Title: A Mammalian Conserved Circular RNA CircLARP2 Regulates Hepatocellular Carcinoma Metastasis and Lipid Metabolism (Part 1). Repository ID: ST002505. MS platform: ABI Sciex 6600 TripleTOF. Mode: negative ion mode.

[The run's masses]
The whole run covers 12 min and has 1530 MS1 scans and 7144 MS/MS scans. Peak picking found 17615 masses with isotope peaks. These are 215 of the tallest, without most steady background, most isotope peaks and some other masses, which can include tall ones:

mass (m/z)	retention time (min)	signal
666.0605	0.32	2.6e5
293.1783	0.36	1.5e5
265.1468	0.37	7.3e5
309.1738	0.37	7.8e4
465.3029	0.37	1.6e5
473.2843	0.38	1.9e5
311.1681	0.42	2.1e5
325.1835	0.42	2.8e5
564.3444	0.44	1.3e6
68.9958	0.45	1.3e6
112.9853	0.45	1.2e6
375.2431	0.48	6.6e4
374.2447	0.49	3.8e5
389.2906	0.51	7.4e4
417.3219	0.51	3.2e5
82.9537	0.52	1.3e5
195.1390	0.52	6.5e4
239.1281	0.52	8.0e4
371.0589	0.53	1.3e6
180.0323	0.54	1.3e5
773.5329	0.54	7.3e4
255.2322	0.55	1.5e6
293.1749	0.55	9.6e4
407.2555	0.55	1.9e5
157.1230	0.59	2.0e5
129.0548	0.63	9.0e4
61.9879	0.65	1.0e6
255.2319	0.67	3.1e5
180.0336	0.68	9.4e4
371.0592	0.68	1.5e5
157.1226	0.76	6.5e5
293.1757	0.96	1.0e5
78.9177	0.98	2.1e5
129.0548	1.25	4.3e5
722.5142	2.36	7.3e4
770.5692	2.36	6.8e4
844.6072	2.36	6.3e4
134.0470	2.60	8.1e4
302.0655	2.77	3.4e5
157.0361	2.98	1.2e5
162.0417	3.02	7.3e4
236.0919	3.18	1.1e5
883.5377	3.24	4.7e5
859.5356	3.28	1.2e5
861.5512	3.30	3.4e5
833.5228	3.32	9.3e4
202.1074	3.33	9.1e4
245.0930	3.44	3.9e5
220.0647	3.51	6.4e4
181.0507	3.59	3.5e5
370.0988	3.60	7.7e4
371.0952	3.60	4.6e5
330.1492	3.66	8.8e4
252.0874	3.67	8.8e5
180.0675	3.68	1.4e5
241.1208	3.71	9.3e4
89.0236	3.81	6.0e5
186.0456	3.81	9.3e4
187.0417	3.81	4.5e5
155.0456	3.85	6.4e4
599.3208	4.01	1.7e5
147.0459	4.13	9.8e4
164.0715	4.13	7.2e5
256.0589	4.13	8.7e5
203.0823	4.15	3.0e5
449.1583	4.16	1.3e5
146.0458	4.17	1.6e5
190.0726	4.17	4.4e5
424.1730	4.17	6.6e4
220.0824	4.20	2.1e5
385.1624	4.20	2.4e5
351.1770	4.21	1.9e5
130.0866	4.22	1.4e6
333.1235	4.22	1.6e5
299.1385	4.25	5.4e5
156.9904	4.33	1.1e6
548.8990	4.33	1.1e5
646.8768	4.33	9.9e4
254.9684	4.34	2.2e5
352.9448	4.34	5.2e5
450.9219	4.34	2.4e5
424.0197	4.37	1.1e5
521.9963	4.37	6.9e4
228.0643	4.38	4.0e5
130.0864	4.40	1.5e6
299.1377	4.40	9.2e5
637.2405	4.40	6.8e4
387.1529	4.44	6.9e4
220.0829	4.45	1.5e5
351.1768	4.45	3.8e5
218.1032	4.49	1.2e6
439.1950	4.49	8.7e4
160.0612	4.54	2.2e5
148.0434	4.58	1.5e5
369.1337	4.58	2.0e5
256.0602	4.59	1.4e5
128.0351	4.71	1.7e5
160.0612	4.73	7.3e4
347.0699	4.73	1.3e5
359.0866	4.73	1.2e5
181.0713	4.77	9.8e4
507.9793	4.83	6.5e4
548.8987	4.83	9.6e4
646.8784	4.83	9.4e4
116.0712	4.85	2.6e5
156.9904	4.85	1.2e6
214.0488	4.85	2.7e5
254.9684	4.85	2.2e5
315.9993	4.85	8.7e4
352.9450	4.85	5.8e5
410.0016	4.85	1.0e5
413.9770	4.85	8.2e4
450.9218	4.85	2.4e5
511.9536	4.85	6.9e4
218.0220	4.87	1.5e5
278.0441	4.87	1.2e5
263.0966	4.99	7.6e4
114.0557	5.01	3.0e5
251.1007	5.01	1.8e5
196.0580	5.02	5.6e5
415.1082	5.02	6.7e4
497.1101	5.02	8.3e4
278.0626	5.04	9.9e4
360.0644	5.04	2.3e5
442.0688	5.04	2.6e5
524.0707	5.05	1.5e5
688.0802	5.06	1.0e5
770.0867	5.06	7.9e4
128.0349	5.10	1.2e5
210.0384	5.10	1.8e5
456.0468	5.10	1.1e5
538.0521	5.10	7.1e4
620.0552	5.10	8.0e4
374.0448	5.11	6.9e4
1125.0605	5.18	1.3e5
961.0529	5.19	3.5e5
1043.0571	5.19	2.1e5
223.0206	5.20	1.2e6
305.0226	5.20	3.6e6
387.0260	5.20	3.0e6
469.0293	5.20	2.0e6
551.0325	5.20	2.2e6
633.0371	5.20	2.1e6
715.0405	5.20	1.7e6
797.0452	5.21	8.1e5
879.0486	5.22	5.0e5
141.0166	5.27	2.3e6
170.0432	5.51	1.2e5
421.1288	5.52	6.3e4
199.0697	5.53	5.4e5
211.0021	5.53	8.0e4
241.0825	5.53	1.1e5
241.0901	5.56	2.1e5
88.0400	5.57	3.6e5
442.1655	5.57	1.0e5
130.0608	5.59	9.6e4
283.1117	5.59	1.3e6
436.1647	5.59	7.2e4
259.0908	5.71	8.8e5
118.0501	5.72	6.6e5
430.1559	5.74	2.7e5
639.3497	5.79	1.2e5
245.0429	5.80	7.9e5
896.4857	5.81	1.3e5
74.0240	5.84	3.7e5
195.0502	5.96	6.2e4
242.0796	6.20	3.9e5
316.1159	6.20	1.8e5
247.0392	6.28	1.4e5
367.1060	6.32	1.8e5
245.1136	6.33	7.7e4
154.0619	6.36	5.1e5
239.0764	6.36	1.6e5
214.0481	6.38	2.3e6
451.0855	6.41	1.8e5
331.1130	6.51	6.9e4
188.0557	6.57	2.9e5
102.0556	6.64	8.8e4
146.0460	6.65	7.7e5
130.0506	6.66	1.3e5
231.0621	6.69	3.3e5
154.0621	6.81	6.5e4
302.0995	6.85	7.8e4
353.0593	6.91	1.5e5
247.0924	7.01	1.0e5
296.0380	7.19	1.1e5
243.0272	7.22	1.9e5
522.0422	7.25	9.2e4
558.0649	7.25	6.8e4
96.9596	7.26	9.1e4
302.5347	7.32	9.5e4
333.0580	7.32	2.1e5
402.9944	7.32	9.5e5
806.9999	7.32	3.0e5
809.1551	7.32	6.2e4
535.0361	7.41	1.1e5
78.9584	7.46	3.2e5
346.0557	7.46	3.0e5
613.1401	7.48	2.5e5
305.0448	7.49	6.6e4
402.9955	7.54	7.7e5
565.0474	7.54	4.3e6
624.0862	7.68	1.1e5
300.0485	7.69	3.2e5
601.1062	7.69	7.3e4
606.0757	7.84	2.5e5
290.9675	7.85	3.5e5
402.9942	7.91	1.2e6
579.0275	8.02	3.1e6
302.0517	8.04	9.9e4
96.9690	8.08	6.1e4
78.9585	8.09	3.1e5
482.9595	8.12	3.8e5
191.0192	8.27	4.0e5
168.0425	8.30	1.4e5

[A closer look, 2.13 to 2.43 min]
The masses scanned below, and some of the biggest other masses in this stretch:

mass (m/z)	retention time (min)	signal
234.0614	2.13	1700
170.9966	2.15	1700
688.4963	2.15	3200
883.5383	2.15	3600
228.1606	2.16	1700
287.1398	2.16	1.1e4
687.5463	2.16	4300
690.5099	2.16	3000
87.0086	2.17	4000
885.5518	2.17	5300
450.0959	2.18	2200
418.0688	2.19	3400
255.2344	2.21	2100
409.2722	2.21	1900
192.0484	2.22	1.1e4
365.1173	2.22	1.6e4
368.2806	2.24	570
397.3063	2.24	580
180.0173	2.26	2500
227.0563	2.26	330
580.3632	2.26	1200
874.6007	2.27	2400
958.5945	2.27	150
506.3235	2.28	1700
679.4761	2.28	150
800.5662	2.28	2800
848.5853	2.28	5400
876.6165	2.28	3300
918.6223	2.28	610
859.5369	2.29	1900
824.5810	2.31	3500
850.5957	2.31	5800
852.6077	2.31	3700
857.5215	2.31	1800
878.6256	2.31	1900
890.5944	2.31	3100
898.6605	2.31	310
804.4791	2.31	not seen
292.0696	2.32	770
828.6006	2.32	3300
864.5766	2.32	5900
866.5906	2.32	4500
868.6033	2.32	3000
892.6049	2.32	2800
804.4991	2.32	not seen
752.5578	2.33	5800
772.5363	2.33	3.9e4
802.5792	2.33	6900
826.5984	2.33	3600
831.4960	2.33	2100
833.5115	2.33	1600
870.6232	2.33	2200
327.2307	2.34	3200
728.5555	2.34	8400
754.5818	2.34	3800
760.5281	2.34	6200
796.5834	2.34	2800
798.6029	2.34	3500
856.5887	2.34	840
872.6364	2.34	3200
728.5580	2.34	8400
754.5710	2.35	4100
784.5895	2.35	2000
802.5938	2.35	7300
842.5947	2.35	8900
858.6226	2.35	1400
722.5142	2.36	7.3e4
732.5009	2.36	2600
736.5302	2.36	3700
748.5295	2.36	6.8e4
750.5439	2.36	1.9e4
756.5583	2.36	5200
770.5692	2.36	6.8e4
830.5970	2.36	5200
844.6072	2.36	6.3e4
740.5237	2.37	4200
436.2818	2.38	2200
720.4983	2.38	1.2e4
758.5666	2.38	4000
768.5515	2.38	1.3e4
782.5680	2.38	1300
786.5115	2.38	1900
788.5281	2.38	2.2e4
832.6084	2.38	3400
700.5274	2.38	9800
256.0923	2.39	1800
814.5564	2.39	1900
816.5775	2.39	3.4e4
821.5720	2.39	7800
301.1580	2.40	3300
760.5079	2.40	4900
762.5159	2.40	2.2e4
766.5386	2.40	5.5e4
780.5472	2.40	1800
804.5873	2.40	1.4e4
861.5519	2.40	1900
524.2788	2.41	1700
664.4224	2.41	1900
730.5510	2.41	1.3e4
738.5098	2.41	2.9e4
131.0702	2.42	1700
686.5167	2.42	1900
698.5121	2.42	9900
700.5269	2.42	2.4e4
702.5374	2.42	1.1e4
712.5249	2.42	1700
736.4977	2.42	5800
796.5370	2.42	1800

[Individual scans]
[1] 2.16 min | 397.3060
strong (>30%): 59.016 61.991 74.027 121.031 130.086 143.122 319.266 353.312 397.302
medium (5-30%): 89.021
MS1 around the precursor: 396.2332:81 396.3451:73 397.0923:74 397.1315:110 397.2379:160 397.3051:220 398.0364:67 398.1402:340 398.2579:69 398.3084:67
No confident match or formula. The spectrum may be mixed.

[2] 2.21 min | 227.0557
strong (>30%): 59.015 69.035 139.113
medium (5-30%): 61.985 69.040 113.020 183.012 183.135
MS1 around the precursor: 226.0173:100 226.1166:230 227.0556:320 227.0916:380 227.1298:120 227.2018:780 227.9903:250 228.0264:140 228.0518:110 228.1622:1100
Ion formula probably C10H11O6-. Much of the strong signal is not assigned to this ion. The spectrum may be mixed.

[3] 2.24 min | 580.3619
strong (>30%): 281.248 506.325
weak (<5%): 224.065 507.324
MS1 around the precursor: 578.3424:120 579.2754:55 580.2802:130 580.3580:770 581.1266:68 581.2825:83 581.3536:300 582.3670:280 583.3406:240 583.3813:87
Ion formula C28H55NO9P-; adduct and structure open. (p = 1.00). Likely class: Glycerophospholipids.
Fragment ions: 281.248: C18H33O2-; 506.325: C25H49NO7P-

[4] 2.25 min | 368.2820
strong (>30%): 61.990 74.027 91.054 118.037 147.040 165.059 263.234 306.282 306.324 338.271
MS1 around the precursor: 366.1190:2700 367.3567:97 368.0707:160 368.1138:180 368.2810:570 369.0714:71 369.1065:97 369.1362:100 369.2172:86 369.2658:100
Ion formula probably C21H38NO4-. Much of the strong signal is not assigned to this ion. The spectrum may be mixed.

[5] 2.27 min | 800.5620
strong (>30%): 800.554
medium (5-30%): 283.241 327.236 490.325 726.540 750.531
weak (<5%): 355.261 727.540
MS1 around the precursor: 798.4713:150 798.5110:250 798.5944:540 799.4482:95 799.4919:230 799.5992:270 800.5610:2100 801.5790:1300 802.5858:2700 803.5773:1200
Ion formula probably C47H79NO7P-. A better scan would help confirm this.

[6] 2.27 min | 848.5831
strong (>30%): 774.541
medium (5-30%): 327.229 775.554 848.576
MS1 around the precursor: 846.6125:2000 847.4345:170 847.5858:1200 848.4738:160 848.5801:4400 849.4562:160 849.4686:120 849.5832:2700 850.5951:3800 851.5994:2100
Ion formula probably C48H83NO9P-. (p = 0.78).
Fragment ions: 327.229: C15H36O5P-; 774.541: C45H77NO7P-; 848.576: C48H83NO9P- precursor

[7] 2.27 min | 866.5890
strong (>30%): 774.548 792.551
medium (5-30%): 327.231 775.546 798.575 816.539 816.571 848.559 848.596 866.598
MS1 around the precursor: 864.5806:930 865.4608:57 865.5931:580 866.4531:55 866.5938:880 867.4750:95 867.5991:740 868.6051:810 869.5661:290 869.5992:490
Ion formula probably C48H85NO10P-. A better scan would help confirm this.

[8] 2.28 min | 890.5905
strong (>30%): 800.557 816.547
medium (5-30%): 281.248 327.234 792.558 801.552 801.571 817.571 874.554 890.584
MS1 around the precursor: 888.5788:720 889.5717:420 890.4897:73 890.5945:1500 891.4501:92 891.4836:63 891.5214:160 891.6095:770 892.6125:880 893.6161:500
Ion formula probably C50H85NO10P-.

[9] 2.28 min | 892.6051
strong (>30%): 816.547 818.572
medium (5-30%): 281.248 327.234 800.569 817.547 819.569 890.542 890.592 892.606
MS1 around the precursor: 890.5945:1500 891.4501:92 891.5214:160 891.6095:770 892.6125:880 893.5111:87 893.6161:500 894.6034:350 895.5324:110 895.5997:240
A weak lead: PC 40:7, C48H82NO8P, [M+CH3COO]-. What was isolated is the M+2 isotope of that ion. (p = 0.58)

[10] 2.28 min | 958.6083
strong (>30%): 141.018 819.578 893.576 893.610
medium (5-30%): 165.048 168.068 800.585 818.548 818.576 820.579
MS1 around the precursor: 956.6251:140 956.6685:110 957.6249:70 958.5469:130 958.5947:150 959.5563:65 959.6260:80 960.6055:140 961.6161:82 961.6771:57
Ion formula probably C48H88F3NO12P-. This ion alone may not settle the call. (p = 0.64).
Fragment ions: 141.018: C6H5O4-

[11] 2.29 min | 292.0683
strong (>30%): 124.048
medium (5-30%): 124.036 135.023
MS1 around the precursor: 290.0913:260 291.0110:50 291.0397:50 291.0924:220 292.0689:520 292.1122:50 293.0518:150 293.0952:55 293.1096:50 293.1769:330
Ion formula probably C10H15ClN3O5-. This ion alone may not settle the call. (p = 0.53).
Fragment ions: 135.023: C5H8ClO2-

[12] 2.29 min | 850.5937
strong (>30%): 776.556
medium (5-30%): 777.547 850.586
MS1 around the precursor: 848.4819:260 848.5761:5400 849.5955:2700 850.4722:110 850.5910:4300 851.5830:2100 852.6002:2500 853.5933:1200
Ion formula C48H85NO9P-; adduct and structure open. (p = 0.98).
Fragment ions: 776.556: C45H79NO7P-; 777.547: C45H78O8P-; 850.586: C48H85NO9P- precursor

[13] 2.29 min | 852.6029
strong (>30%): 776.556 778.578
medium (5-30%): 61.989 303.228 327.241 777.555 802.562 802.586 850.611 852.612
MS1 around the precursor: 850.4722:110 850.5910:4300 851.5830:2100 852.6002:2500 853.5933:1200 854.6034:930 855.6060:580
Ion formula probably C48H85NO9P-. What was isolated is the M+2 isotope of that ion. (p = 0.69)

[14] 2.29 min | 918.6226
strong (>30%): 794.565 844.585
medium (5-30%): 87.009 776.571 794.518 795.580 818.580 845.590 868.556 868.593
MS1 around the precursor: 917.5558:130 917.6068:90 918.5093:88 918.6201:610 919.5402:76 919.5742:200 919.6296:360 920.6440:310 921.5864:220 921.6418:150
Ion formula probably C52H89NO10P-. (p = 0.57).
Fragment ions: 87.009: C3H3O3-; 794.565: C45H81NO8P-; 844.585: C49H83NO8P-

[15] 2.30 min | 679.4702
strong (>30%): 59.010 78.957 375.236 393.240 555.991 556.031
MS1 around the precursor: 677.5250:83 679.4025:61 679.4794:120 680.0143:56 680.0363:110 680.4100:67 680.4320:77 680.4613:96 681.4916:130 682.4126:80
Ion formula probably C39H68O7P-.

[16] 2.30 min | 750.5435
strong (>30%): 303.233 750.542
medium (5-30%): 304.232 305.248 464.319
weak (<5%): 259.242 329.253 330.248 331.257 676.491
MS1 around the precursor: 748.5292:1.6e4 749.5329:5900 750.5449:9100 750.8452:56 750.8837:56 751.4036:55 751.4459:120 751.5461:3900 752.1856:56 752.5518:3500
Level 3: C43H78NO7P | [M-H]- | PE O-38:5 or isomer.
Fragment ions: 259.242: C19H31-; 303.233: C20H31O2-; 750.542: C43H77NO7P- precursor

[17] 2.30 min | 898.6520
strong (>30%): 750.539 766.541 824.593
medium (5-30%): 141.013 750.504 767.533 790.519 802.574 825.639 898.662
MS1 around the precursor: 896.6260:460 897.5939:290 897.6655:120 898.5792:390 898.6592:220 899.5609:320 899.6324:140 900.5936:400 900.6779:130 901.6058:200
Ion formula probably C50H93NO10P-. (p = 0.58) Likely class: Glycerophospholipids. The spectrum may be mixed.
Fragment ions: 750.539: C43H77NO7P-; 767.533: C47H76O6P-; 802.574: C47H81NO7P-; 898.662: C50H93NO10P- precursor

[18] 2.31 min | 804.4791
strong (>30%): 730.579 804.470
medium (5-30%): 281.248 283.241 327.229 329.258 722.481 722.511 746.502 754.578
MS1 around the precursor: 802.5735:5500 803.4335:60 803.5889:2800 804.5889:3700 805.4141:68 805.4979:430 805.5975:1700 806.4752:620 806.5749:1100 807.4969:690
Ion formula probably C44H71NO10P-.

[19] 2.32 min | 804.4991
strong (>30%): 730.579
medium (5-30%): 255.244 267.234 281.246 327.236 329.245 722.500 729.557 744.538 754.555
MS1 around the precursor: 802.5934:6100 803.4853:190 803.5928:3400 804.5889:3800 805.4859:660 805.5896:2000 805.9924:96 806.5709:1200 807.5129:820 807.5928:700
Ion formula probably C39H74F3NO10P-. This ion alone may not settle the call.

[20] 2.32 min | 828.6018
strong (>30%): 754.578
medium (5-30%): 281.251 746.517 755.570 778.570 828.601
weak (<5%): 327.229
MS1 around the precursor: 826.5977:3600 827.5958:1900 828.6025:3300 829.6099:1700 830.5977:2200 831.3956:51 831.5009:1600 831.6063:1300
Ion formula probably C46H85NO9P-. What was isolated is the M+2 isotope of that ion. (p = 0.57)

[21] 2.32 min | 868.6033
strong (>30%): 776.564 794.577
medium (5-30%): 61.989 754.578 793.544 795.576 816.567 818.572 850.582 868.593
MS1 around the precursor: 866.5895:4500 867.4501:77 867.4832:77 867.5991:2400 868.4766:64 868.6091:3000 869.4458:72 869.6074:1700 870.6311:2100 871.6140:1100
Ion formula probably C48H87NO10P-.

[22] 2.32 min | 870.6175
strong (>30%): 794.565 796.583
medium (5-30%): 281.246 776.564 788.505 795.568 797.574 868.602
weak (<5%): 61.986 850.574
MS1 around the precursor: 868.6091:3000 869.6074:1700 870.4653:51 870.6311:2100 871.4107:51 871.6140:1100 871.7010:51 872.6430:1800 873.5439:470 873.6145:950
Likely the lipid PC 38:3 (C46H86NO8P, [M+CH3COO]-). (p = 0.75).
Fragment ions: 794.565: C45H81NO8P-; 796.583: C45H83NO8P-; 797.574: C45H82O9P-

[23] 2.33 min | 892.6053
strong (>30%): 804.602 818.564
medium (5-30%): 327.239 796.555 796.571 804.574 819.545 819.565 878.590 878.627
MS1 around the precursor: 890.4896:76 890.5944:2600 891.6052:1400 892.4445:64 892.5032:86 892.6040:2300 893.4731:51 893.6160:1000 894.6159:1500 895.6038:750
Comes out with scan 22, and together they fit one molecule, C46H86NO8P, as [M+CH3COO]- there and [M-H+CH3COONa]- here. Without that clue: Ion formula probably C50H87NO10P-. (p = 0.58).
Fragment ions: 796.555: C44H79NO9P-; 818.564: C47H81NO8P-; 878.590: C49H85NO10P-

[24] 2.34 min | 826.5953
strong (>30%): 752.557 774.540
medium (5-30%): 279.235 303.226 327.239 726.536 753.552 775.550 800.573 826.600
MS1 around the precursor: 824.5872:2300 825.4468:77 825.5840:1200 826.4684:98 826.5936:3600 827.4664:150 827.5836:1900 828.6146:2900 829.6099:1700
Ion formula C46H85NO9P-; adduct and structure open. (p = 0.91).
Fragment ions: 279.235: C18H31O2-; 752.557: C43H79NO7P-; 774.540: C45H77NO7P-; 826.600: C46H85NO9P- precursor

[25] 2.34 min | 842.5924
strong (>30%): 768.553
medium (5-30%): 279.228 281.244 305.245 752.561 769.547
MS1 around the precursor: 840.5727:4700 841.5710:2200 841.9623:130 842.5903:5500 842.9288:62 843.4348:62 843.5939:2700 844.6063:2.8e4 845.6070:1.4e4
Level 3: C44H82NO8P | [M+CH3COO]- | PC 36:3 or isomer.
Fragment ions: 768.553: C43H79NO8P-

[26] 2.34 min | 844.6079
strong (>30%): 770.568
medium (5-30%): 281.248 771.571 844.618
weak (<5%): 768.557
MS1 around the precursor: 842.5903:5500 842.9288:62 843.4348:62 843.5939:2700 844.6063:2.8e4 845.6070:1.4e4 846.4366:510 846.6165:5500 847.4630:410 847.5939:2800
Ion formula C46H87NO10P-; adduct and structure open. (p = 0.99).
Fragment ions: 281.248: C18H33O2-; 770.568: C43H81NO8P-

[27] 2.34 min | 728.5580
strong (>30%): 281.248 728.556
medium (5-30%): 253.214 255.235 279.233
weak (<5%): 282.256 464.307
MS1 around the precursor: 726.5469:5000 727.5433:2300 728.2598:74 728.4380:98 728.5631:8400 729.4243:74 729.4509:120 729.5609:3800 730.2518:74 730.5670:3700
Likely formula C41H80NO7P ([M-H]-, ion C41H79NO7P-). (p = 0.93).
Fragment ions: 255.235: C16H31O2-; 279.233: C18H31O2-; 281.248: C18H33O2-; 728.556: C41H79NO7P- precursor

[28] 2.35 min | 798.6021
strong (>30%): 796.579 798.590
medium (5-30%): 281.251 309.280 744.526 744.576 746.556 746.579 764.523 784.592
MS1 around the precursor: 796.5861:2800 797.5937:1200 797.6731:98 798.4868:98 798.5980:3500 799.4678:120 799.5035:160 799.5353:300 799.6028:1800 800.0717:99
Ion formula probably C45H85NO8P-.

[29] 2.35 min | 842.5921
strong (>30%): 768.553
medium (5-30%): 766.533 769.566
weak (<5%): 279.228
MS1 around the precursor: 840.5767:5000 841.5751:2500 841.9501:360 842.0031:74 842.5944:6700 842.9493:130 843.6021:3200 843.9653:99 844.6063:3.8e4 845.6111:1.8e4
Ion formula C46H85NO10P-; adduct and structure open. (p = 0.96). Likely class: Glycerophospholipids. A better scan would help confirm this.
Fragment ions: 766.533: C43H77NO8P-; 768.553: C43H79NO8P-

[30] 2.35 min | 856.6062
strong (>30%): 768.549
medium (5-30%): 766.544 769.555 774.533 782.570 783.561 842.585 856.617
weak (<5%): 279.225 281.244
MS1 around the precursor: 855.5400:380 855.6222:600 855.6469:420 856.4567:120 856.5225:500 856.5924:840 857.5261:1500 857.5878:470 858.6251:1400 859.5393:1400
Likely the lipid PE 40:3 (C45H84NO8P, [M+CH3COO]-). (p = 0.75).
Fragment ions: 768.549: C43H79NO8P-; 774.533: C41H77NO10P-; 782.570: C44H81NO8P-; 842.585: C46H85NO10P-

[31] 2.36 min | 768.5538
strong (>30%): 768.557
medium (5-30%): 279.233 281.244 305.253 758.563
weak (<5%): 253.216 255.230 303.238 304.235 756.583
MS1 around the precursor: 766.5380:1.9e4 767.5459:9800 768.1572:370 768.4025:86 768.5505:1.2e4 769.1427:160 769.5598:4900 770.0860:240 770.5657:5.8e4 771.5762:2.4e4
Appears at about the same time as scan 25, whose fragments include this mass, so it may be a piece formed before the scan. Going by this scan only: Ion formula C43H79NO8P-; adduct and structure open.

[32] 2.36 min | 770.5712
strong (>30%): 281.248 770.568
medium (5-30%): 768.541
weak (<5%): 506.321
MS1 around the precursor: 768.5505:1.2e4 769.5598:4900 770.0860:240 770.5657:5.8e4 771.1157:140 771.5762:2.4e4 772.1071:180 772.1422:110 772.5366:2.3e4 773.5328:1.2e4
Elutes with scan 26, whose fragments include this mass, so it may be a piece broken off in the ion source. Going by this scan only: Likely formula C43H82NO8P ([M-H]-, ion C43H81NO8P-). (p = 0.99).
Fragment ions: 281.248: C18H33O2-; 506.321: C25H49NO7P-; 770.568: C43H81NO8P- precursor

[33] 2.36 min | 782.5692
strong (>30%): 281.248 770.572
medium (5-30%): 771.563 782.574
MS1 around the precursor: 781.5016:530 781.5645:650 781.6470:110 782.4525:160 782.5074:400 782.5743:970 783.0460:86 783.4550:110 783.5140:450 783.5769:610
Elutes with scan 25, and the two masses fit one molecule, C44H82NO8P, as [M+CH3COO]- there and [M-H]- here. Likely the lipid PC 36:3 (C44H82NO8P, [M-H]-). (p = 0.71).
Fragment ions: 281.248: C18H33O2-; 782.574: C44H81NO8P- precursor

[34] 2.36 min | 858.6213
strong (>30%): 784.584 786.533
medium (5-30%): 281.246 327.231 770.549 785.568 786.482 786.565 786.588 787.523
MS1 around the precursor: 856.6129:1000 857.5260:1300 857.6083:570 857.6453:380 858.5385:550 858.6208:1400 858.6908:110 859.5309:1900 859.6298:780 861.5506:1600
Appears at about the same time as scan 28, and the two masses fit one molecule, C45H86NO8P, as [M-H]- there and [M+CH3COO]- here. So this ion is probably C47H89NO10P-.
Fragment ions: 770.549: C46H77NO6P-; 784.584: C44H83NO8P-; 785.568: C44H82O9P-; 786.533: C42H77NO10P-; 786.565: C43H81NO9P-

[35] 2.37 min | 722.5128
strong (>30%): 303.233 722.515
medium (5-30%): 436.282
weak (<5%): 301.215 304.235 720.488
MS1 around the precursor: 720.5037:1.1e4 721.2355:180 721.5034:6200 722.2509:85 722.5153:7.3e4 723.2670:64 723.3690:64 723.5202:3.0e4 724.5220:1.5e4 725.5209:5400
Likely the lipid PE O-34:2 (C39H76NO7P, [M+Na-2H]-). This ion alone may not settle the call. (p = 0.84).
Fragment ions: 303.233: C20H31O2-; 722.515: C39H74NNaO7P- precursor

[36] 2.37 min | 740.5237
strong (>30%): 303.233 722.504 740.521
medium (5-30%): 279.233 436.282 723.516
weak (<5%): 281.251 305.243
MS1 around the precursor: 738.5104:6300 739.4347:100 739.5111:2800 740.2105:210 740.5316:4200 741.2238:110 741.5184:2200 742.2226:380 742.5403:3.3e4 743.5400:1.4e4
Ion formula probably C41H75NO8P-.

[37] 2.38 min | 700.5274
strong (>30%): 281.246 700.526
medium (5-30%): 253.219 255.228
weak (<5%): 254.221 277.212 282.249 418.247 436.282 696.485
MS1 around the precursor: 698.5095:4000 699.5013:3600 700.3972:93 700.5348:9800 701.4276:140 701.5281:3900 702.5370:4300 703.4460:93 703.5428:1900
Likely formula C39H76NO7P ([M-H]-, ion C39H75NO7P-). (p = 0.94).
Fragment ions: 253.219: C16H29O2-; 281.246: C18H33O2-; 436.282: C21H43NO6P-; 700.526: C39H75NO7P- precursor

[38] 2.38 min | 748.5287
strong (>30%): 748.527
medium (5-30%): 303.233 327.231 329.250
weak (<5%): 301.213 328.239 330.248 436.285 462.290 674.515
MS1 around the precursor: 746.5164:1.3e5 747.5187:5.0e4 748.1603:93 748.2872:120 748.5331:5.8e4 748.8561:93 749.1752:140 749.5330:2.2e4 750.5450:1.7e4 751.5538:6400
Likely the lipid PE O-38:6 (C43H76NO7P, [M-H]-). (p = 0.86).
Fragment ions: 303.233: C20H31O2-; 329.250: C22H33O2-; 436.285: C21H43NO6P-; 462.290: C27H43O4P-•; 748.527: C43H75NO7P- precursor

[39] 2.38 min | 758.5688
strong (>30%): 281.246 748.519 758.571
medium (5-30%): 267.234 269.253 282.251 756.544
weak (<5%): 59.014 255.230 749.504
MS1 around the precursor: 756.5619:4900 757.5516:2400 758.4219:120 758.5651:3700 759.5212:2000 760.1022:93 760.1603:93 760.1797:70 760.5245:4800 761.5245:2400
Ion formula probably C42H81NO8P-.

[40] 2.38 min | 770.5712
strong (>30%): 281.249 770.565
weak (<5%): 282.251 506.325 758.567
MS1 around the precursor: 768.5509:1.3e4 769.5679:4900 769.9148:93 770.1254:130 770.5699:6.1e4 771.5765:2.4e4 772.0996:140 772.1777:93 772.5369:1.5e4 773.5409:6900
Elutes with scan 26, whose fragments include this mass, so it may be a piece broken off in the ion source. From this scan alone: Likely formula C43H82NO8P ([M-H]-, ion C43H81NO8P-). (p = 0.99). Likely class: Glycerophospholipids.
Fragment ions: 281.249: C18H33O2-; 506.325: C25H49NO7P-; 770.565: C43H81NO8P- precursor

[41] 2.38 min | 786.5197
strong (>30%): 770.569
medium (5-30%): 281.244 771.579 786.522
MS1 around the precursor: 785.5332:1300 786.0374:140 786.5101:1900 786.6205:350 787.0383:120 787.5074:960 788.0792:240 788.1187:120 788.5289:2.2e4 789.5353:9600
Ion formula probably C43H78ClNO7P-. This ion alone may not settle the call. Much of the strong signal is not assigned to this ion.

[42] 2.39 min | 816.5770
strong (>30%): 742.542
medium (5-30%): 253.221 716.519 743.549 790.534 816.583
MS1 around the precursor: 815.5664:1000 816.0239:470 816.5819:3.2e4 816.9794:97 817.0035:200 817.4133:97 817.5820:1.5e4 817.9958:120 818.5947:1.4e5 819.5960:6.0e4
Comes out with scan 32, and together they fit one molecule, C43H82NO8P, as [M-H]- there and [M+HCOO]- here. The ion is then C44H83NO10P-.
Fragment ions: 716.519: C39H75NO8P-; 816.583: C44H83NO10P- precursor

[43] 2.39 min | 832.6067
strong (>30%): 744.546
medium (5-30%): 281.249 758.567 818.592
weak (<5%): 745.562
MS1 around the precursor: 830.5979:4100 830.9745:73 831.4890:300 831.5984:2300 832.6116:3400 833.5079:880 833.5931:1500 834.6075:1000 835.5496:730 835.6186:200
Ion formula probably C45H87NO10P-. (p = 0.68).
Fragment ions: 281.249: C18H33O2-; 744.546: C45H77O6P-•; 758.567: C42H81NO8P-; 818.592: C44H85NO10P-

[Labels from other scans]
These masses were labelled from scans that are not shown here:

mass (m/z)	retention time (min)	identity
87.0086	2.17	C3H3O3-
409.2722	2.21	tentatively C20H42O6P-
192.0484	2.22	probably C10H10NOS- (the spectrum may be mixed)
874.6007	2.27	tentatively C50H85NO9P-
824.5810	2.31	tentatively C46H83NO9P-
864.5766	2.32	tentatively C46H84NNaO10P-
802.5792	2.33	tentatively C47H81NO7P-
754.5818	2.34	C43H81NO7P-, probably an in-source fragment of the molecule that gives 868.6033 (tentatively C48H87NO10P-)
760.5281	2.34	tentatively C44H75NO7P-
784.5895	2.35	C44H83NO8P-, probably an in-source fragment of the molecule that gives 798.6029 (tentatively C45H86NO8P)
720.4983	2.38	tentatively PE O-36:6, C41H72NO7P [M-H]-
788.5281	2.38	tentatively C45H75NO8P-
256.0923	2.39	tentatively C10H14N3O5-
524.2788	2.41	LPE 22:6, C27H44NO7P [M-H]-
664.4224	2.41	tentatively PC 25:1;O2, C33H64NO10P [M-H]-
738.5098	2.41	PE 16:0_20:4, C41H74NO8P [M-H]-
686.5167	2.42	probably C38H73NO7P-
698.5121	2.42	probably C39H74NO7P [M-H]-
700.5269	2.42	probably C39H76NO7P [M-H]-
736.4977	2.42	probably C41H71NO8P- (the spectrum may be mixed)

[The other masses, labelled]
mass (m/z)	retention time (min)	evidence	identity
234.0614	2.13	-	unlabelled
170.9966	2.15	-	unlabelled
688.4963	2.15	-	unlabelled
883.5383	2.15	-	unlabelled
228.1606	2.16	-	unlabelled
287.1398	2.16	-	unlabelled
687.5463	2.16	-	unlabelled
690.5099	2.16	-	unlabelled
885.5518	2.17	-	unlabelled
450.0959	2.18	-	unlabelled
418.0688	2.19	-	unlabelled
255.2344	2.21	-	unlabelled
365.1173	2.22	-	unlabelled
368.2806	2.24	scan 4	tentatively C21H38NO4- (the spectrum may be mixed)
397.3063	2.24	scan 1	unlabelled
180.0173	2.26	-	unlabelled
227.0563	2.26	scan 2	tentatively C10H11O6- (the spectrum may be mixed)
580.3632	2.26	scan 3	C28H55NO9P-
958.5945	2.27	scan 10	tentatively C48H88F3NO12P-
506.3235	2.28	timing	probably an in-source fragment of the molecule that gives 580.3632 (C28H55NO9P-)
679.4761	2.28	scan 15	tentatively C39H68O7P-
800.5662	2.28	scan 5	tentatively C47H79NO7P-
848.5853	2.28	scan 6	tentatively C48H83NO9P-
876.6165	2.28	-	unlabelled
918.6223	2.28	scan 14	tentatively C52H89NO10P-
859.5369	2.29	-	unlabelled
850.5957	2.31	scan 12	C48H85NO9P-
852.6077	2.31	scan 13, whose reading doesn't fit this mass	unlabelled
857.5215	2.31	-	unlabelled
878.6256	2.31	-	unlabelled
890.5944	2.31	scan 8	tentatively C50H85NO10P-
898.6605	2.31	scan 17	tentatively C50H93NO10P- (the spectrum may be mixed)
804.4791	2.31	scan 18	tentatively C44H71NO10P- (not in the survey scan, so doubtful)
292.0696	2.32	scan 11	tentatively C10H15ClN3O5-
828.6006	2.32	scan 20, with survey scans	probably an isotope peak of 826.5984
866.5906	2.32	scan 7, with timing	tentatively C48H85NO10P-, though it may just be [M-H+HCOONa]- of the molecule that gives 798.6029 (tentatively C45H86NO8P)
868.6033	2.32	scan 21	tentatively C48H87NO10P-
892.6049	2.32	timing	probably [M-H+CH3COONa]- of the molecule that gives 870.6232 (likely PC 38:3)
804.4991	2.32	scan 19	tentatively C39H74F3NO10P- (not in the survey scan, so doubtful)
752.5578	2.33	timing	probably an in-source fragment of the molecule that gives 826.5984 (C46H85NO9P-)
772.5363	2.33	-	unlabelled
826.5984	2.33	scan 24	C46H85NO9P-
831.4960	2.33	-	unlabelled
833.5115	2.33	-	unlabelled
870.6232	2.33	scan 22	likely PC 38:3, C46H86NO8P [M+CH3COO]-
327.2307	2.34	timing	probably an in-source fragment of the molecule that gives 748.5295 (likely PE O-38:6)
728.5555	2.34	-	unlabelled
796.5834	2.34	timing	probably an in-source fragment of the molecule that gives 870.6232 (likely PC 38:3)
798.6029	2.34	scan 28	tentatively C45H85NO8P-, which with 844.6072, 858.6226 and 784.5895 fits [M-H]- of C45H86NO8P
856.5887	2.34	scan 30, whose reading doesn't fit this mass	unlabelled
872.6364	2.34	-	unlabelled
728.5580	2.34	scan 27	probably C41H80NO7P [M-H]-
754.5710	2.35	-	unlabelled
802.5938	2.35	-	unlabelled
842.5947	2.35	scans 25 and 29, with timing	probably [M+CH3COO]- of the molecule that gives 782.5680 (likely PC 36:3)
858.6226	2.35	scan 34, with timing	probably [M+CH3COO]- of the molecule that gives 798.6029 (tentatively C45H86NO8P)
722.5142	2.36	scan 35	likely PE O-34:2, C39H76NO7P [M+Na-2H]-
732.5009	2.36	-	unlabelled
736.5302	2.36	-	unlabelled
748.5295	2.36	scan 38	likely PE O-38:6, C43H76NO7P [M-H]-
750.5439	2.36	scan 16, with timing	tentatively PE O-38:5 or an isomer, C43H78NO7P [M-H]-, though it may just be [M-H-H2O]- of the molecule that gives 768.5515 (C43H80NO8P)
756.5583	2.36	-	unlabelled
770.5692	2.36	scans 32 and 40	probably C43H82NO8P [M-H]-
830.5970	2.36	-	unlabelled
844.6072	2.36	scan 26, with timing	probably [M+HCOO]- of the molecule that gives 798.6029 (tentatively C45H86NO8P)
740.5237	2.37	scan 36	tentatively C41H75NO8P-
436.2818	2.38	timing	probably an in-source fragment of the molecule that gives 722.5142 (likely PE O-34:2)
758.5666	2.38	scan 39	tentatively C42H81NO8P-, which with 766.5386 and 780.5472 fits [M+CH3COO]- of C40H78NO6P
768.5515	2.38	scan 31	probably C43H79NO8P-, which with 814.5564 fits [M-H]- of C43H80NO8P
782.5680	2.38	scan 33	likely PC 36:3, C44H82NO8P [M-H]-
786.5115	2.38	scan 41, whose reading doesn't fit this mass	unlabelled
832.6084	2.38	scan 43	tentatively C45H87NO10P-
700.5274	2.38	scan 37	probably C39H76NO7P [M-H]-
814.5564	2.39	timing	probably [M+HCOO]- of the molecule that gives 768.5515 (C43H80NO8P)
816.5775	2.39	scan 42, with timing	probably [M+HCOO]- of the molecule that gives 770.5692 (C43H82NO8P)
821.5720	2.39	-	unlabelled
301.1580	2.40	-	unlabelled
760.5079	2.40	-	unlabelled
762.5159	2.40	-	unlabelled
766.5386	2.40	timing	probably [M-H+HCOONa]- of the molecule that gives 758.5666 (tentatively C40H78NO6P)
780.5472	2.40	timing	probably [M-H+CH3COONa]- of the molecule that gives 758.5666 (tentatively C40H78NO6P)
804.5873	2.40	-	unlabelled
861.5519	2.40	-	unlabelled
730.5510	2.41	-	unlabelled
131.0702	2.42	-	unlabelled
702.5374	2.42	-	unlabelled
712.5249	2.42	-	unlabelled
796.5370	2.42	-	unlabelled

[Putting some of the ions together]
- At 2.33 min, 3 masses probably come from one molecule, likely PC 38:3 (C46H86NO8P): 870.6232 [M+CH3COO]-, 892.6049 [M-H+CH3COONa]- and 796.5834 fragment.
- At 2.34 min, 4 masses probably come from one molecule, C45H86NO8P: 798.6029 [M-H]-, 844.6072 [M+HCOO]-, 858.6226 [M+CH3COO]- and 784.5895 fragment.
- At 2.36 min, 2 masses probably come from one molecule, likely PE O-34:2 (C39H76NO7P): 722.5142 [M+Na-2H]- and 436.2818 fragment.
- At 2.36 min, 2 masses probably come from one molecule, likely PE O-38:6 (C43H76NO7P): 748.5295 [M-H]- and 327.2307 fragment.
- At 2.36 min, 2 masses probably come from one molecule, C43H82NO8P: 770.5692 [M-H]- and 816.5775 [M+HCOO]-.
- At 2.38 min, 2 masses probably come from one molecule, likely PC 36:3 (C44H82NO8P): 782.5680 [M-H]- and 842.5947 [M+CH3COO]-.
- At 2.38 min, 2 masses probably come from one molecule, C43H80NO8P: 768.5515 [M-H]- and 814.5564 [M+HCOO]-.
- At 2.38 min, 3 masses probably come from one molecule, C40H78NO6P: 758.5666 [M+CH3COO]-, 766.5386 [M-H+HCOONa]- and 780.5472 [M-H+CH3COONa]-.